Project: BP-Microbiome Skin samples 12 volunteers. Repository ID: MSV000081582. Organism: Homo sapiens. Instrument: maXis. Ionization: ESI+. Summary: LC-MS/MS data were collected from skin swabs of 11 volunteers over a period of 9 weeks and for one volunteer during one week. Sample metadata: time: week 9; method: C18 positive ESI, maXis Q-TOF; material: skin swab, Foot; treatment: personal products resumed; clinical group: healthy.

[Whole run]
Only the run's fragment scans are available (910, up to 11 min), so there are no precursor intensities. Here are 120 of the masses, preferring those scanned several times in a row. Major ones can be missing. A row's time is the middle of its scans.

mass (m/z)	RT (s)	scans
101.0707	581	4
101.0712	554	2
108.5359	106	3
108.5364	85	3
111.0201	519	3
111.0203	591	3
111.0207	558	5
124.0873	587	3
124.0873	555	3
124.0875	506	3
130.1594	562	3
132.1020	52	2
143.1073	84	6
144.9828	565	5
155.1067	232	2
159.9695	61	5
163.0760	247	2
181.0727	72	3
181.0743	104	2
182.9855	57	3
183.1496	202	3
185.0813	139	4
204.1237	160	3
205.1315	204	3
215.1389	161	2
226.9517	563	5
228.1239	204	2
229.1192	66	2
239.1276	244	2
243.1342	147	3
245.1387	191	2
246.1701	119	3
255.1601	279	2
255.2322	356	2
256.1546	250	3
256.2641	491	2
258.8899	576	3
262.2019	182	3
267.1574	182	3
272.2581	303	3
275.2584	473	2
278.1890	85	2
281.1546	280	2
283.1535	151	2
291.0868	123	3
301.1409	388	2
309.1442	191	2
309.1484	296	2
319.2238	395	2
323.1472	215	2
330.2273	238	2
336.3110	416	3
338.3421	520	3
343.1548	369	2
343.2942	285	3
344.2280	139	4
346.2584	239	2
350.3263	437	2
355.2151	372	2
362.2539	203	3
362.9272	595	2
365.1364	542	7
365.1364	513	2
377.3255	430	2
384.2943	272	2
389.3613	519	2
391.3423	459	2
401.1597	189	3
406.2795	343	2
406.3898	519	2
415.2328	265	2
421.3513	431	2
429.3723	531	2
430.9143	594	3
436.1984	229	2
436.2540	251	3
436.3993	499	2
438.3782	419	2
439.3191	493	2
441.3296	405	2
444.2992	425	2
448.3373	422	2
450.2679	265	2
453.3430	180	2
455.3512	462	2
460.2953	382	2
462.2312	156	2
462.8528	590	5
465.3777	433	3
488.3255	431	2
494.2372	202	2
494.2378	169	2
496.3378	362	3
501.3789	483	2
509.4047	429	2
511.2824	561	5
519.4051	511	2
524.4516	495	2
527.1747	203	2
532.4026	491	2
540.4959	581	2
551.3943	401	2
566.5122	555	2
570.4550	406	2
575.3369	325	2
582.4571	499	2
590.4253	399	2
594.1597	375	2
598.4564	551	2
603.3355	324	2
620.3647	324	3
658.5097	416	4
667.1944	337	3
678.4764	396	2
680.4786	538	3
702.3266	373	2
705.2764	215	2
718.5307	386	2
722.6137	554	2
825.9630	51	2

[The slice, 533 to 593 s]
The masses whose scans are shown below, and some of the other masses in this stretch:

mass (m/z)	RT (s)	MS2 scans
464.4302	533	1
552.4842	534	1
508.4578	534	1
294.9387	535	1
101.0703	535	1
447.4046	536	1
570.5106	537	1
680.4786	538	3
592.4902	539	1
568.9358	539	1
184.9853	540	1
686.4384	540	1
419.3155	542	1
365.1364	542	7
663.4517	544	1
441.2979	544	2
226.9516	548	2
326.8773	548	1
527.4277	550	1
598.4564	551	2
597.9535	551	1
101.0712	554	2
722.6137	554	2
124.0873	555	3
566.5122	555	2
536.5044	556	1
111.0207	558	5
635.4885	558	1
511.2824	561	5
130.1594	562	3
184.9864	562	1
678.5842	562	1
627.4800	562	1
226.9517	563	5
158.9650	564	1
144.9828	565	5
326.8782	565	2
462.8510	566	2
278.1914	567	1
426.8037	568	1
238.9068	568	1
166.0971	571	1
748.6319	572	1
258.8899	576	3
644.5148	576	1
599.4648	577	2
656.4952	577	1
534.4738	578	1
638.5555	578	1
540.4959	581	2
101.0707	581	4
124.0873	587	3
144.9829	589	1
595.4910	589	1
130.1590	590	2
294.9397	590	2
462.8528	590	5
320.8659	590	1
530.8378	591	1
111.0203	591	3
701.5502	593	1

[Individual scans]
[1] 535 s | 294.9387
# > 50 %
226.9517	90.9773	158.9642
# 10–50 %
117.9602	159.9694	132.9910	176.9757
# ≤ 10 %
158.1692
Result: Reads as salt cluster ion.

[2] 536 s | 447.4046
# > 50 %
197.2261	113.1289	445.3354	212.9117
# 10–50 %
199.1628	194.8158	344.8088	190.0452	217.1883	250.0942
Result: Ion formula C26H55O5+; adduct and structure open. A better scan would help confirm this. Some main peaks are unassigned, so the spectrum may be mixed.

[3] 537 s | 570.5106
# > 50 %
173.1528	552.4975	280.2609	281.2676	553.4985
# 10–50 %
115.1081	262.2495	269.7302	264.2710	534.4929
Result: Tentative composition C34H68NO5+. Some main peaks are unassigned, so the spectrum may be mixed.

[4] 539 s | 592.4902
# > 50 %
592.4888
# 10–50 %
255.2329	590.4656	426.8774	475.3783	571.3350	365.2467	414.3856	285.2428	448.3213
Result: Tentative composition C34H67NNaO5+. Another ion of the same compound would help confirm this.

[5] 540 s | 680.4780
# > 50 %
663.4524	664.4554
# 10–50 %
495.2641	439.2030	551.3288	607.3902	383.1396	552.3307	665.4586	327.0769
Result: Likely Tris(2,4-di-tert-butylphenyl)phosphate, CC(C)(C)c1ccc(OP(=O)(Oc2ccc(C(C)(C)C)cc2C(C)(C)C)Oc2ccc(C(C)(C)C)cc2C(C)(C)C)c(C(C)(C)C)c1 (C42H63O4P, [M+NH4]+). Likely class: Organic phosphoric acids and derivatives.
Annotated peaks:
m/z 327.0769 C18H16O4P+
m/z 383.1396 C22H24O4P+
m/z 439.2030 C26H32O4P+
m/z 495.2641 C30H40O4P+
m/z 551.3288 C34H48O4P+
m/z 607.3902 C38H56O4P+
m/z 663.4524 C42H64O4P+
Possible structures for C42H63O4P [M+NH4]+ (probability):
Tris(2,4-di-tert-butylphenyl)phosphate, CC(C)(C)c1ccc(OP(=O)(Oc2ccc(C(C)(C)C)cc2C(C)(C)C)Oc2ccc(C(C)(C)C)cc2C(C)(C)C)c(C(C)(C)C)c1: 0.78
something else: 0.22

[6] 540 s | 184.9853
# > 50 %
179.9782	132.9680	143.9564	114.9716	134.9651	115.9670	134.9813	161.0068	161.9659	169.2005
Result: Reads as inorganic or metal-containing ion. A better scan would help confirm this.

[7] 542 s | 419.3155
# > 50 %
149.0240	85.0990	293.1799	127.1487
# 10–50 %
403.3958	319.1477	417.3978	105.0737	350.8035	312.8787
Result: Tentative composition C26H43O4+. Some main peaks are unassigned, so the spectrum may be mixed.

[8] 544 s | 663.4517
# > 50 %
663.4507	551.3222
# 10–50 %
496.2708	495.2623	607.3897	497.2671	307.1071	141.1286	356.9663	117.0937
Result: Ion formula C42H64O4P+; adduct and structure open. A better scan would help confirm this.

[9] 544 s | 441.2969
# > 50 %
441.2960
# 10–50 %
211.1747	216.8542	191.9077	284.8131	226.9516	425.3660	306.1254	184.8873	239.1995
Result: Tentative composition C26H42NaO4+. Another ion of the same compound would help confirm this. Some main peaks are unassigned, so the spectrum may be mixed.

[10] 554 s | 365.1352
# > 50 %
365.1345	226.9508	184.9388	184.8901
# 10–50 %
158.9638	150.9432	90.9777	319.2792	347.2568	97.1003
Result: Small ions: 97.1003 C7H13+. Formula: undetermined. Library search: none.

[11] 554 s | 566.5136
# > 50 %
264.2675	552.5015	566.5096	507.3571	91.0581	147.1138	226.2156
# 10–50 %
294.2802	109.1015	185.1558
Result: Tentative composition C35H68NO4+. Some main peaks are unassigned, so the spectrum may be mixed.

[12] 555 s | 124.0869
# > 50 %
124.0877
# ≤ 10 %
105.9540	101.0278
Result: Ion formula C6H10N3+; adduct and structure open. A better scan would help confirm this.

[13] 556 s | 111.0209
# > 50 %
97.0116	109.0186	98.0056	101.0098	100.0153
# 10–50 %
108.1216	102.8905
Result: Tentative composition C2H8O3P+. A better scan would help confirm this. Some main peaks are unassigned, so the spectrum may be mixed.

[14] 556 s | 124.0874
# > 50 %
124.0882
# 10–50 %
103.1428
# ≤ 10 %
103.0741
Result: Tentative composition C6H10N3+. A better scan would help confirm this.

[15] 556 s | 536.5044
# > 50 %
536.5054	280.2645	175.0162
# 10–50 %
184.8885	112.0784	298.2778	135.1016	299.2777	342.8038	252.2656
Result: Tentative composition C34H66NO3+. A better scan would help confirm this. Some main peaks are unassigned, so the spectrum may be mixed.

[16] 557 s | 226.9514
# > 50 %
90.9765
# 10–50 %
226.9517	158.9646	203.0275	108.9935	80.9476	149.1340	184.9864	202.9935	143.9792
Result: Reads as salt cluster ion. A better scan would help confirm this.

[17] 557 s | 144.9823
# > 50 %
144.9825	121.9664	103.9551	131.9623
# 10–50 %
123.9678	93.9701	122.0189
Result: Reads as inorganic or metal-containing ion.

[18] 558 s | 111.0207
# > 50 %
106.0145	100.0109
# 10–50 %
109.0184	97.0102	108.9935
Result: Tentative composition C2H8O3P+. A better scan would help confirm this. Some main peaks are unassigned, so the spectrum may be mixed.

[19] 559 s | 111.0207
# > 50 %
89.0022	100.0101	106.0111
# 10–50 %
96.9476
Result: Tentative composition C2H8O3P+. A better scan would help confirm this. Some main peaks are unassigned, so the spectrum may be mixed.

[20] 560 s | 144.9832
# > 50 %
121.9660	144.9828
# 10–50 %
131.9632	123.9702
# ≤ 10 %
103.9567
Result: Tentative composition C5H2N2NaS+. A better scan would help confirm this. Some main peaks are unassigned, so the spectrum may be mixed.

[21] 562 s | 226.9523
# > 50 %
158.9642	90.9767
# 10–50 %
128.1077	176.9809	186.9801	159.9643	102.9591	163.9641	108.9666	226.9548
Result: Reads as salt cluster ion. A better scan would help confirm this.

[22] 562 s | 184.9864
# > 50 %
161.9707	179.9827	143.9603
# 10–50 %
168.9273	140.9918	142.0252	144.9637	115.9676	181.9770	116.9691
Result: Reads as inorganic or metal-containing ion. A better scan would help confirm this.

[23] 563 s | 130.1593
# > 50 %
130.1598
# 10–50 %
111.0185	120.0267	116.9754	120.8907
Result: Tentative composition C8H20N+.

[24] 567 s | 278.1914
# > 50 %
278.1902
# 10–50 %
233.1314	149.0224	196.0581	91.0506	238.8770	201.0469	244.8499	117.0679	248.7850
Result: Tentative composition C20H24N+. A better scan would help confirm this. Some main peaks are unassigned, so the spectrum may be mixed.

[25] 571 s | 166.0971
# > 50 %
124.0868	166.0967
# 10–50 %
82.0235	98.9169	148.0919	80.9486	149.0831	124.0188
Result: Ion formula C8H12N3O+; adduct and structure open. A better scan would help confirm this.

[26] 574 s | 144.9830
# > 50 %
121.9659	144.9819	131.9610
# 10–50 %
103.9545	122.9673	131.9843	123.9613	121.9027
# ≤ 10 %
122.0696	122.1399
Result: Reads as inorganic or metal-containing ion.

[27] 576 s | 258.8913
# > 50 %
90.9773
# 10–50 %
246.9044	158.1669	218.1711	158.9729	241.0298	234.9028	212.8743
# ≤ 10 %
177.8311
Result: Reads as inorganic or metal-containing ion. A better scan would help confirm this.

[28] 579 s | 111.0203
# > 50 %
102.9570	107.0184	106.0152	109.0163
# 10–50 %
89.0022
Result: Tentative composition C2H8O3P+. A better scan would help confirm this. Some main peaks are unassigned, so the spectrum may be mixed.

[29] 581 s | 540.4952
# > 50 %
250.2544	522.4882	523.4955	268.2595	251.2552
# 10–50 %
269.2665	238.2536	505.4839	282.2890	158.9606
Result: Tentative composition C33H66NO4+. Some main peaks are unassigned, so the spectrum may be mixed.

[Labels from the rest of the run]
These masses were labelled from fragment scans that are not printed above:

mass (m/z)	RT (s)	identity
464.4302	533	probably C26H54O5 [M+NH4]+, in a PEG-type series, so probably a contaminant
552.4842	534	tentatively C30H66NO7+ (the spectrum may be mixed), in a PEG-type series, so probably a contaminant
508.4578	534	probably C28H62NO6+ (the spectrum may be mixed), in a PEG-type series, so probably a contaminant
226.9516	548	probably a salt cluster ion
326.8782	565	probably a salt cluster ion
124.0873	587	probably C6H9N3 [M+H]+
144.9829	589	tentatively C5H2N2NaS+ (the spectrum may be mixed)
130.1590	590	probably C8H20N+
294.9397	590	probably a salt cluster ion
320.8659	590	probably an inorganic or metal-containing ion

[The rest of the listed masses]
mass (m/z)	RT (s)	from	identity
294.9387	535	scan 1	probably a salt cluster ion
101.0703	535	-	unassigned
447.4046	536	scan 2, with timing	probably [M+H]+ of the molecule that gives 464.4302 (C26H54O5), in a PEG-type series, so probably a contaminant
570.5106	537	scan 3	tentatively C34H68NO5+ (the spectrum may be mixed)
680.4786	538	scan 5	likely Tris(2,4-di-tert-butylphenyl)phosphate, C42H63O4P [M+NH4]+, usually a lab contaminant
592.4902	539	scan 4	tentatively C34H67NNaO5+
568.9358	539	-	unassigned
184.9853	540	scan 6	probably an inorganic or metal-containing ion
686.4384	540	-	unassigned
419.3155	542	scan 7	tentatively C26H43O4+ (the spectrum may be mixed)
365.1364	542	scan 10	unassigned
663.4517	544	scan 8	probably C42H64O4P+
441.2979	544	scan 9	tentatively C26H42NaO4+ (the spectrum may be mixed)
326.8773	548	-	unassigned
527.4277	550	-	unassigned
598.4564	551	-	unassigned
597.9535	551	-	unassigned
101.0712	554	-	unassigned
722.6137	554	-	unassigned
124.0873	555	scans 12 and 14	probably C6H10N3+
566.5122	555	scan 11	tentatively C35H68NO4+ (the spectrum may be mixed)
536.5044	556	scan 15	tentatively C34H66NO3+ (the spectrum may be mixed)
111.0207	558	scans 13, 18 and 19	tentatively C2H8O3P+ (the spectrum may be mixed)
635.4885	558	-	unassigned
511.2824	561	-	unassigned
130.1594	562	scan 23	tentatively C8H20N+
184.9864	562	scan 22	probably an inorganic or metal-containing ion
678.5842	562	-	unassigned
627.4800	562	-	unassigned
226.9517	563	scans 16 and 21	probably a salt cluster ion
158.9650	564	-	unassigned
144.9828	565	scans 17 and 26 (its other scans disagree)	probably an inorganic or metal-containing ion
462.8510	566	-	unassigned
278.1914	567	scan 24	tentatively C20H24N+ (the spectrum may be mixed)
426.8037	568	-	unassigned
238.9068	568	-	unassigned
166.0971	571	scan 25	probably C8H12N3O+
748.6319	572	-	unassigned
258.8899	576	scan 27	probably an inorganic or metal-containing ion
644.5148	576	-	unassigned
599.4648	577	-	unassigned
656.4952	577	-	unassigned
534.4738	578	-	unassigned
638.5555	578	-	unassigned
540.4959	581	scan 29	tentatively C33H66NO4+ (the spectrum may be mixed)
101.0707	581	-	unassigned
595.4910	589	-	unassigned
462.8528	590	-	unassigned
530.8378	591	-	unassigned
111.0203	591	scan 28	tentatively C2H8O3P+ (the spectrum may be mixed)
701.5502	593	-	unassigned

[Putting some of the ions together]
- At 533 s, 2 masses probably come from one molecule, C26H54O5, in a PEG-type series, so probably a contaminant: 464.4302 [M+NH4]+ and 447.4046 [M+H]+.